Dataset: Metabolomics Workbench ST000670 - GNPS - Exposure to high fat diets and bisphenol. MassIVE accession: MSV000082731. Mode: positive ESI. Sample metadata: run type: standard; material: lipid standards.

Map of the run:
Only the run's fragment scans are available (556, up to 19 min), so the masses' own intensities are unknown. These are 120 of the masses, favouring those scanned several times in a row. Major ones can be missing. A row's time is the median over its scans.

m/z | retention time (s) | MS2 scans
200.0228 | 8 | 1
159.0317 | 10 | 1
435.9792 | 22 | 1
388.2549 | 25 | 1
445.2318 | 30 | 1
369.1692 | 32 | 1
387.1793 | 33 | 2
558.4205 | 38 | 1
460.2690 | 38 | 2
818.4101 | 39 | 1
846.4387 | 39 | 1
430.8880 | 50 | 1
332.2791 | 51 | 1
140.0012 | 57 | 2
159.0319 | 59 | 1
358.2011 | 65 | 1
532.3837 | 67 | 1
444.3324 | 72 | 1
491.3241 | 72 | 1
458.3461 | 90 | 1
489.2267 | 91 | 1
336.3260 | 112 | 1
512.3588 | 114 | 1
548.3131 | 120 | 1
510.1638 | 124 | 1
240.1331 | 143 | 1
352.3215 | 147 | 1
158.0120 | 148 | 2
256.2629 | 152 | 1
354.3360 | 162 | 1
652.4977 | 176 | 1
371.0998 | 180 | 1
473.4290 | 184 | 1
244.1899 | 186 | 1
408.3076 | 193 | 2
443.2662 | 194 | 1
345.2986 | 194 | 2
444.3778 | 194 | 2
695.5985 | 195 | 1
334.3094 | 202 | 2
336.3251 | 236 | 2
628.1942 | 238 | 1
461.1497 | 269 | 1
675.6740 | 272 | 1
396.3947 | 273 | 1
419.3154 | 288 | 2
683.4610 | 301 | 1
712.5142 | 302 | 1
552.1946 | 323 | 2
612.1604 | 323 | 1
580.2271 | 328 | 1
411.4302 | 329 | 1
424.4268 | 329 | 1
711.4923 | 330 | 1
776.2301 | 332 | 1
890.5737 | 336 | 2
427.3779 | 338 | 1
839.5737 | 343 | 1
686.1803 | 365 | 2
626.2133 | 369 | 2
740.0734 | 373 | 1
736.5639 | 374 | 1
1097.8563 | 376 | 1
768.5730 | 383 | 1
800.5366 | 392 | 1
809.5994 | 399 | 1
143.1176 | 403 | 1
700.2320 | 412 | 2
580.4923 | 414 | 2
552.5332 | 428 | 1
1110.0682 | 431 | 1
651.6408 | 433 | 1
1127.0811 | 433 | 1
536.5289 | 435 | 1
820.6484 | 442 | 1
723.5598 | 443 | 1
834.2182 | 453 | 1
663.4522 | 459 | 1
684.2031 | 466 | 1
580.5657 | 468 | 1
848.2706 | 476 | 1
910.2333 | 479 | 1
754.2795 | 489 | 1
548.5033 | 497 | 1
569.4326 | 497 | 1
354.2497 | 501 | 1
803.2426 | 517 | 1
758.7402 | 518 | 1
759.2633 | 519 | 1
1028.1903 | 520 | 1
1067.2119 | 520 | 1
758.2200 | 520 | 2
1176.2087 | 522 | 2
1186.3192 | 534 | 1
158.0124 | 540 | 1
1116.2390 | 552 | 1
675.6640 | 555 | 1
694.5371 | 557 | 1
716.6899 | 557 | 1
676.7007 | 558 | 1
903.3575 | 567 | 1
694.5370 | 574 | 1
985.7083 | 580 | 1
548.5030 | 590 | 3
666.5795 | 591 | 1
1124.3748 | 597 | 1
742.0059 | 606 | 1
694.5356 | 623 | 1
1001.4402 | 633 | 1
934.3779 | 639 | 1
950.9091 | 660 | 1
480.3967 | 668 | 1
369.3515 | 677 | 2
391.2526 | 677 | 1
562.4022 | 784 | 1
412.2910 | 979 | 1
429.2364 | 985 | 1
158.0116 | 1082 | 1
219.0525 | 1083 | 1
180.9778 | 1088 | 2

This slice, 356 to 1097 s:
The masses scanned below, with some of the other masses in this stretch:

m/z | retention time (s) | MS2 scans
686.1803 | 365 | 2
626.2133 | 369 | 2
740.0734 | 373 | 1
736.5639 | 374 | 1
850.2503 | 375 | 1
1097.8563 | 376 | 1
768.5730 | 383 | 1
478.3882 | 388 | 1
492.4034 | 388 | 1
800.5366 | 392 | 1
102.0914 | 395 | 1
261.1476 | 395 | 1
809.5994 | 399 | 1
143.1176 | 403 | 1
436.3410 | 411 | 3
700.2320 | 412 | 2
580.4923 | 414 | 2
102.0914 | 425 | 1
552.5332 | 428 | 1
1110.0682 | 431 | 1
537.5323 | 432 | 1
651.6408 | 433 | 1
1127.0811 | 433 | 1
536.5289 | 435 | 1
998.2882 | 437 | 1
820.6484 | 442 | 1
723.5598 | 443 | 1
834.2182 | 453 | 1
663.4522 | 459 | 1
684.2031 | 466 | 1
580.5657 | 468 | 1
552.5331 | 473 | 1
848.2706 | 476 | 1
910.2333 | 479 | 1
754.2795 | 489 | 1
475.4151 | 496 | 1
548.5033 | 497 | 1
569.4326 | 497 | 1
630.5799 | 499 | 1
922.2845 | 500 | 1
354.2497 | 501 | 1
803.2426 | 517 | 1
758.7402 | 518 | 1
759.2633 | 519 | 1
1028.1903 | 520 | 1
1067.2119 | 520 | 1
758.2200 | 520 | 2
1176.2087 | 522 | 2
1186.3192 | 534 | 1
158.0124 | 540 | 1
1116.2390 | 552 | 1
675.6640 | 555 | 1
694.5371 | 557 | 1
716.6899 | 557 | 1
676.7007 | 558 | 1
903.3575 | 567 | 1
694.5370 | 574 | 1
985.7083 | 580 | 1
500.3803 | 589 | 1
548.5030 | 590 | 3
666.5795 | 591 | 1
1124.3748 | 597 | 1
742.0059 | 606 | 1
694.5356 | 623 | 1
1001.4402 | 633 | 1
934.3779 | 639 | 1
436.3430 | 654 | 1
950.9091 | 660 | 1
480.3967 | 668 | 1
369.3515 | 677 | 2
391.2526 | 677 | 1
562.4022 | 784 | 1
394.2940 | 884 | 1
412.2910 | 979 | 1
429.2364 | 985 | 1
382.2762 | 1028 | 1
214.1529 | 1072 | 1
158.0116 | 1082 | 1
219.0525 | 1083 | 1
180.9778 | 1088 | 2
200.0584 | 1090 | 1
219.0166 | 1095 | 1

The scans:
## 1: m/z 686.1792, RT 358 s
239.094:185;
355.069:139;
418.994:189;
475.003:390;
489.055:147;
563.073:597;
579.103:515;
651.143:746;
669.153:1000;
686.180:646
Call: Neutral losses: NH3 to 669.153, H2O + NH3 to 651.143. Formula: undetermined. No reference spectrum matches.

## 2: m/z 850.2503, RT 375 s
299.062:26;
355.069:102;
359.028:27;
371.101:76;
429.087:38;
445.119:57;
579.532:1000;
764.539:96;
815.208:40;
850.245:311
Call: Likely siloxane background ion. A better scan would help confirm this. (p = 0.93)

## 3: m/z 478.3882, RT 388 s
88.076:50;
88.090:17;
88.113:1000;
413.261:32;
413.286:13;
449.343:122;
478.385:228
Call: Ion formula probably C29H52NO4+. (p = 0.59).
Peaks: m/z 88.076 C4H10NO+; m/z 88.113 C5H14N+; m/z 478.385 C29H52NO4+ precursor

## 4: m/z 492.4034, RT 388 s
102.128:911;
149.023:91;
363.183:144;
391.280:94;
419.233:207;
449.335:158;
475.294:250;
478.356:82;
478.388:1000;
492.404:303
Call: Low-mass fragments fit 102.128 C6H16N+. Tentative formulas, best first: C30H54NO4+, score 0.28. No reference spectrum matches.

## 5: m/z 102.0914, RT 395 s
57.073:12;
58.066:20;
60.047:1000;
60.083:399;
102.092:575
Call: Ion formula probably C5H12NO+.

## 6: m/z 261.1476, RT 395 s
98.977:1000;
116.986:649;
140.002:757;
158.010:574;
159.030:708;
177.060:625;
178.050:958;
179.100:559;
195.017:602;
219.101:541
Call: Ion formula C16H21O3+; adduct and structure open. This ion alone may not settle the call. Much of the strong signal is not assigned to this ion.

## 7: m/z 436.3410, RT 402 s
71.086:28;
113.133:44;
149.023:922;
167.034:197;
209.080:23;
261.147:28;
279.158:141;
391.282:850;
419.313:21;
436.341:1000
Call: Ion C26H46NO4+, likely [M+NH4]+ of C26H42O4; structure open. (p = 0.94).
Peaks: m/z 113.133 C8H17+; m/z 149.023 C8H5O3+; m/z 167.034 C8H7O4+; m/z 279.158 C16H23O4+; m/z 391.282 C24H39O4+ (loss of C2H7N); m/z 436.341 C26H46NO4+ precursor

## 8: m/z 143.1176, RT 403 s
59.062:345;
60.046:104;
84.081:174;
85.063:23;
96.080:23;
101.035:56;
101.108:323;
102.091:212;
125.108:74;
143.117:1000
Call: Ion formula C7H15N2O+; adduct and structure open. (p = 0.97).
Peaks: m/z 84.081 C5H10N+ (loss of C2H5NO); m/z 101.108 C5H13N2+ (loss of C2H2O); m/z 102.091 C5H12NO+ (loss of C2H3N); m/z 125.108 C7H13N2+ (loss of H2O); m/z 143.117 C7H15N2O+ precursor

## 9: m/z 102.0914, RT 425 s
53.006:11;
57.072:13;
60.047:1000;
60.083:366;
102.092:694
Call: Ion formula probably C5H12NO+.

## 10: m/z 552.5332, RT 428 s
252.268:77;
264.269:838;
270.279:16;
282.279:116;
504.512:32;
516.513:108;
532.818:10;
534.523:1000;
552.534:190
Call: Lipid: Cer 18:1;O2/17:0 (C35H69NO3, [M+H]+).
Peaks: m/z 252.268 C17H34N+; m/z 264.269 C18H34N+; m/z 282.279 C18H36NO+; m/z 516.513 C35H66NO+ (loss of 2 H2O); m/z 534.523 C35H68NO2+ (loss of H2O); m/z 552.534 C35H70NO3+ precursor

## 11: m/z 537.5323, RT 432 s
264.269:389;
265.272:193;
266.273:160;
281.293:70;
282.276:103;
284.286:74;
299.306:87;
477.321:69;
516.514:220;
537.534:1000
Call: Ion formula probably C34H69N2O2+. This spectrum alone may not be enough to confirm it.

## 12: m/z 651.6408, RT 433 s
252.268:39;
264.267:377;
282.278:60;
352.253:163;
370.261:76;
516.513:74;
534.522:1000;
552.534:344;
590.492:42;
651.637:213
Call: Probably Cer 41:2;O2, C41H79NO3, as [M+NH4]+. (p = 0.90).
Peaks: m/z 264.267 C18H34N+; m/z 282.278 C18H36NO+; m/z 534.522 C35H68NO2+; m/z 552.534 C35H70NO3+ (loss of C6H13N); m/z 651.637 C41H83N2O3+ precursor

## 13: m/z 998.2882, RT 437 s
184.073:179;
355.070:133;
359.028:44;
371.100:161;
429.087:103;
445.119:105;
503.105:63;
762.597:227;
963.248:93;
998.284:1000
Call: Likely siloxane background ion. A better scan would help confirm this. (p = 0.93)

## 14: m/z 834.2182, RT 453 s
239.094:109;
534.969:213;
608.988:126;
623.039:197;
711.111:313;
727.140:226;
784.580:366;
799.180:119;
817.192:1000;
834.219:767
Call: Neutral losses: NH3 to 817.192, H2O + NH3 to 799.180. Formula: undetermined. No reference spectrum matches.

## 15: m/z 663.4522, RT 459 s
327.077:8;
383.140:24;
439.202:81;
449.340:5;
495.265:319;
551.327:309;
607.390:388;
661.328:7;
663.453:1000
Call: Level 2: Tris(2,4-di-tert-butylphenyl)phosphate | C42H63O4P | [M+H]+ | CC(C)(C)c1ccc(OP(=O)(Oc2ccc(C(C)(C)C)cc2C(C)(C)C)Oc2ccc(C(C)(C)C)cc2C(C)(C)C)c(C(C)(C)C)c1. Compound class: Organic acids and derivatives > Organic phosphoric acids and derivatives.
Peaks: m/z 383.140 C22H24O4P+; m/z 439.202 C26H32O4P+; m/z 495.265 C30H40O4P+; m/z 551.327 C34H48O4P+; m/z 607.390 C38H56O4P+ (loss of C4H8); m/z 663.453 C42H64O4P+ precursor

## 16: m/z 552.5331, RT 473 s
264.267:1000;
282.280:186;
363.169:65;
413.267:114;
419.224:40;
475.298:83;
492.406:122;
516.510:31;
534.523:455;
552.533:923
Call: Cer 18:1;O2/17:0, C35H69NO3, [M+H]+; ceramide by its class-specific fragments.
Peaks: m/z 264.267 C18H34N+; m/z 282.280 C18H36NO+; m/z 534.523 C35H68NO2+ (loss of H2O); m/z 552.533 C35H70NO3+ precursor

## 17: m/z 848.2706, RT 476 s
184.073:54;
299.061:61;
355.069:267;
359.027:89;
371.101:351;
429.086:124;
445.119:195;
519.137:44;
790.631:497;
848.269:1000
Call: Likely siloxane background ion. (p = 0.95)

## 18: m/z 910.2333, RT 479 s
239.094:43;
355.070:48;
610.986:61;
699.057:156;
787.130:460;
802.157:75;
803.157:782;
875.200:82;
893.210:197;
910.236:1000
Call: Neutral losses: NH3 to 893.210, H2O + NH3 to 875.200. Formula: undetermined. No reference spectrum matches.

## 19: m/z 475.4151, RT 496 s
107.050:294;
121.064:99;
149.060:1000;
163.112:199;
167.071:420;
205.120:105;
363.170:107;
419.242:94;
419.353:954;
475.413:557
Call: Tentatively octadecyl 3-(3-tert-butyl-4-hydroxyphenyl)propanoate, CCCCCCCCCCCCCCCCCCOC(=O)CCc1ccc(O)c(C(C)(C)C)c1 or a related isomer (C31H54O3, [M+H]+). (p = 0.58). Likely class: Fatty Acyls.
Peaks: m/z 107.050 C7H7O+; m/z 121.064 C8H9O+; m/z 149.060 C9H9O2+; m/z 163.112 C11H15O+; m/z 167.071 C9H11O3+; m/z 419.353 C27H47O3+ (loss of C4H8); m/z 475.413 C31H55O3+ precursor

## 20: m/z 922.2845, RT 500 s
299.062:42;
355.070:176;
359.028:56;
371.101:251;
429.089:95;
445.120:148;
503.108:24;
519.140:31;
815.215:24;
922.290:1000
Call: Likely siloxane background ion. (p = 0.95)

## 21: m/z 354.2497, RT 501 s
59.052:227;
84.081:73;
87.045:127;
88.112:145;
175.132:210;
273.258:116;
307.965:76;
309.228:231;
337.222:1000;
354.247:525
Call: Neutral losses: NH3 to 337.222, CH3NO to 309.228. Low-mass fragments fit 88.112 C5H14N+, 84.081 C5H10N+. Tentative formulas, best first: C16H36NO7+, score 0.16. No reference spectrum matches.

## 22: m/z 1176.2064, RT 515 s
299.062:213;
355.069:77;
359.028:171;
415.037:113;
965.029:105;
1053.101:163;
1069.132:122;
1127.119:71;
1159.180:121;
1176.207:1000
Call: Neutral losses: NH3 to 1159.180. Formula: undetermined. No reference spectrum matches.

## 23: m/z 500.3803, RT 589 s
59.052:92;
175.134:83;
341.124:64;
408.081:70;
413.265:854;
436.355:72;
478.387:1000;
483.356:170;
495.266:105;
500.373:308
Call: Neutral losses: NH3 to 483.356. Formula: undetermined. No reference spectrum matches.

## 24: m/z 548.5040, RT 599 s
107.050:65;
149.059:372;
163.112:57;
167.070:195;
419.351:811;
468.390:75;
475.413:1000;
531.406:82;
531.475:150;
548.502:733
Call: [M+NH4]+ of C35H62O3; probably Irganox 1076, CCCCCCCCCCCCCCCCCCOC(=O)CCc1cc(C(C)(C)C)c(O)c(C(C)(C)C)c1 or a near isomer. (p = 0.76).
Peaks: m/z 107.050 C7H7O+; m/z 149.059 C9H9O2+; m/z 163.112 C11H15O+; m/z 167.070 C9H11O3+; m/z 419.351 C27H47O3+; m/z 475.413 C31H55O3+ (loss of C4H11N); m/z 531.475 C35H63O3+ (loss of NH3); m/z 548.502 C35H66NO3+ precursor

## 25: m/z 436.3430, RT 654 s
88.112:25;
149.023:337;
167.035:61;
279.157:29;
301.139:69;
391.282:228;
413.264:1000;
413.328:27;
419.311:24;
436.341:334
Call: Ion formula C26H46NO4+; adduct and structure open. A better scan would help confirm this. Much of the strong signal is not assigned to this ion.

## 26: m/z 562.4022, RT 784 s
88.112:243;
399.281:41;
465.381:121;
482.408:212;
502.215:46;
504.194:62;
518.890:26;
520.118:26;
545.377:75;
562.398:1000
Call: Neutral losses: NH3 to 545.377. Low-mass fragments fit 88.112 C5H14N+. Tentative formulas, best first: C35H52N3O3+, score 0.15. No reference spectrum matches.

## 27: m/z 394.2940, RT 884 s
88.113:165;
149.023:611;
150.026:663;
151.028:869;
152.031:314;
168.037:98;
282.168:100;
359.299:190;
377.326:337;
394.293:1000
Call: Low-mass fragments fit 88.113 C5H14N+. Formula: undetermined. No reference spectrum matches.

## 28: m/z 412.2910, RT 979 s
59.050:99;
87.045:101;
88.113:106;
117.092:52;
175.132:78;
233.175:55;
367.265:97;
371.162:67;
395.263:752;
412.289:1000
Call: Ion formula probably C19H42NO8+. (p = 0.55).
Peaks: m/z 87.045 C4H7O2+; m/z 117.092 C6H13O2+; m/z 175.132 C9H19O3+; m/z 233.175 C12H25O4+; m/z 395.263 C19H39O8+ (loss of NH3); m/z 412.289 C19H42NO8+ precursor
Ranked candidates for C19H38O8 [M+NH4]+: 0.12 CC(O)COC(C)COC(C)COC(C)COC(C)COC(C)COC=O (in silico); 0.88 other

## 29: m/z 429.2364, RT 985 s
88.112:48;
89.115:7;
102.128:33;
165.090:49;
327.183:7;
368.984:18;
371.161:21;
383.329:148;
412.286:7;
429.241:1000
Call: Low-mass fragments fit 102.128 C6H16N+, 88.112 C5H14N+. Formula: undetermined. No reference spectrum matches.

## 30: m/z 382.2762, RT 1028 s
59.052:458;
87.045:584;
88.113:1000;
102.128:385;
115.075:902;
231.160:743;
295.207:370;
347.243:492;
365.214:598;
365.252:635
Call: Neutral losses: NH3 to 365.252. Low-mass fragments fit 102.128 C6H16N+, 88.113 C5H14N+. Formula: undetermined. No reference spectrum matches.

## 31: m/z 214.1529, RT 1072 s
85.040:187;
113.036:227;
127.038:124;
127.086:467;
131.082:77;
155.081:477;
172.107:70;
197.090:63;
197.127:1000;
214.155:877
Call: Ion formula probably C10H20N3O2+. (p = 0.74).
Peaks: m/z 85.040 C3H5N2O+; m/z 127.086 C6H11N2O+ (loss of C4H9NO); m/z 131.082 C5H11N2O2+ (loss of C5H9N); m/z 155.081 C7H11N2O2+ (loss of C3H9N); m/z 172.107 C7H14N3O2+ (loss of C3H6); m/z 197.127 C10H17N2O2+ (loss of NH3); m/z 214.155 C10H20N3O2+ precursor

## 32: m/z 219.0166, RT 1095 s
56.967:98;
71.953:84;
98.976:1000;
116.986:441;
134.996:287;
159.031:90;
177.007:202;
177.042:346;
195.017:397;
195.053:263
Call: Likely calcium adduct ion: CaC6H11O6+. (p = 0.64)

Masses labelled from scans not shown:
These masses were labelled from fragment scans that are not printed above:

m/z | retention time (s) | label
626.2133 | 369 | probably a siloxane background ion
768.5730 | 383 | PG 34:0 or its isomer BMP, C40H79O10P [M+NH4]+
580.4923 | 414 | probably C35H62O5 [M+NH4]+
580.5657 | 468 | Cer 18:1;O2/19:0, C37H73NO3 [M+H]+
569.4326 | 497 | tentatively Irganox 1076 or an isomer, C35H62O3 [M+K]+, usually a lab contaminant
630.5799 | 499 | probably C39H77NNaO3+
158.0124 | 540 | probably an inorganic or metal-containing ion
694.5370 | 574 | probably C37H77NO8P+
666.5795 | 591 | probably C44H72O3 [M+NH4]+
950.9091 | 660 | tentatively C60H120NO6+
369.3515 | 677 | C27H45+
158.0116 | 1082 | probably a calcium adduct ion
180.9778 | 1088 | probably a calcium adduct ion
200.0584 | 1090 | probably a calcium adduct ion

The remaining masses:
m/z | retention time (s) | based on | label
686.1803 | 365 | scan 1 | unknown
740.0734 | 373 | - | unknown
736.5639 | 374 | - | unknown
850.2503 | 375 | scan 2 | probably a siloxane background ion
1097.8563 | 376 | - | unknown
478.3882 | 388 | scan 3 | tentatively C29H52NO4+
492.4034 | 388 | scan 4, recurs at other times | unknown (perhaps background, or a peak's tail)
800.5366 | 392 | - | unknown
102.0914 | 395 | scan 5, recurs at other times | tentatively C5H12NO+ (perhaps background, or a peak's tail)
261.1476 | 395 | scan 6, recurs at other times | probably C16H21O3+ (the spectrum may be mixed) (perhaps background, or a peak's tail)
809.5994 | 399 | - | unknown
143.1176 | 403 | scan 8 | C7H15N2O+
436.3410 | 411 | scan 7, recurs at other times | probably C26H42O4 [M+NH4]+ (perhaps background, or a peak's tail)
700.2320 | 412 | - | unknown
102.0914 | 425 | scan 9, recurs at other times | tentatively C5H12NO+ (perhaps background, or a peak's tail)
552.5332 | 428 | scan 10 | Cer 18:1;O2/17:0, C35H69NO3 [M+H]+
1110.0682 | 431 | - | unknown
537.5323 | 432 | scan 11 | tentatively C34H69N2O2+
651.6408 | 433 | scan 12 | likely Cer 41:2;O2, C41H79NO3 [M+NH4]+
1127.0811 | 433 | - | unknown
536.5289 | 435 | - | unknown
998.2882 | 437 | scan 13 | probably a siloxane background ion
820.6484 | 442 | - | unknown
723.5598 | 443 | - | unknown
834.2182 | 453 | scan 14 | unknown
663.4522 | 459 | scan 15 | putatively Tris(2,4-di-tert-butylphenyl)phosphate, C42H63O4P [M+H]+, usually a lab contaminant
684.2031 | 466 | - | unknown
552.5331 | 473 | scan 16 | Cer 18:1;O2/17:0, C35H69NO3 [M+H]+
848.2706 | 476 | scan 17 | probably a siloxane background ion
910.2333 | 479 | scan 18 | unknown
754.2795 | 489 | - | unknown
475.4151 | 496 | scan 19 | tentatively octadecyl 3-(3-tert-butyl-4-hydroxyphenyl)propanoate or an isomer, C31H54O3 [M+H]+, usually a lab contaminant
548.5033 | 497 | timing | probably [M+NH4]+ of the molecule that gives 569.4326 (tentatively Irganox 1076 or an isomer), usually a lab contaminant
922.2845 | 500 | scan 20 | probably a siloxane background ion
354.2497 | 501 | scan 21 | unknown
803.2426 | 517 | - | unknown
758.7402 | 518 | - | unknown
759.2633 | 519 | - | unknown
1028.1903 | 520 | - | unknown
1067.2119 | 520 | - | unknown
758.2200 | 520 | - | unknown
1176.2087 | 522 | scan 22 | unknown
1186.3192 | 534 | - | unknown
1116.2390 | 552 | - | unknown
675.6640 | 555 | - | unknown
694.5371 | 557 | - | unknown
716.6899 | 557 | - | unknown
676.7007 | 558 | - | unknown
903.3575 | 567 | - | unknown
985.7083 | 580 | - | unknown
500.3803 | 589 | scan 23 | unknown
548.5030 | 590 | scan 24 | likely Irganox 1076 or an isomer, C35H62O3 [M+NH4]+, usually a lab contaminant
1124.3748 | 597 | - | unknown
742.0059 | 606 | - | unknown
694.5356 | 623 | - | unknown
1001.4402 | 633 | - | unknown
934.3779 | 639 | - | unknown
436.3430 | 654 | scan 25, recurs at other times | probably C26H46NO4+ (the spectrum may be mixed) (perhaps background, or a peak's tail)
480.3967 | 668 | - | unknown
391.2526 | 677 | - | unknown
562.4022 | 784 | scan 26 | unknown
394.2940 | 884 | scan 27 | unknown
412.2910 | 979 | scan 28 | tentatively C19H42NO8+
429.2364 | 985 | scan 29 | unknown
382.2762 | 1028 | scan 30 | unknown
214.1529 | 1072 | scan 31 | tentatively C10H20N3O2+
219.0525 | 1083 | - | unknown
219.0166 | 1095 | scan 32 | probably a calcium adduct ion

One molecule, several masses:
- At 497 s, 2 masses probably come from one molecule, tentatively Irganox 1076 or an isomer (C35H62O3), usually a lab contaminant: 569.4326 [M+K]+ and 548.5033 [M+NH4]+.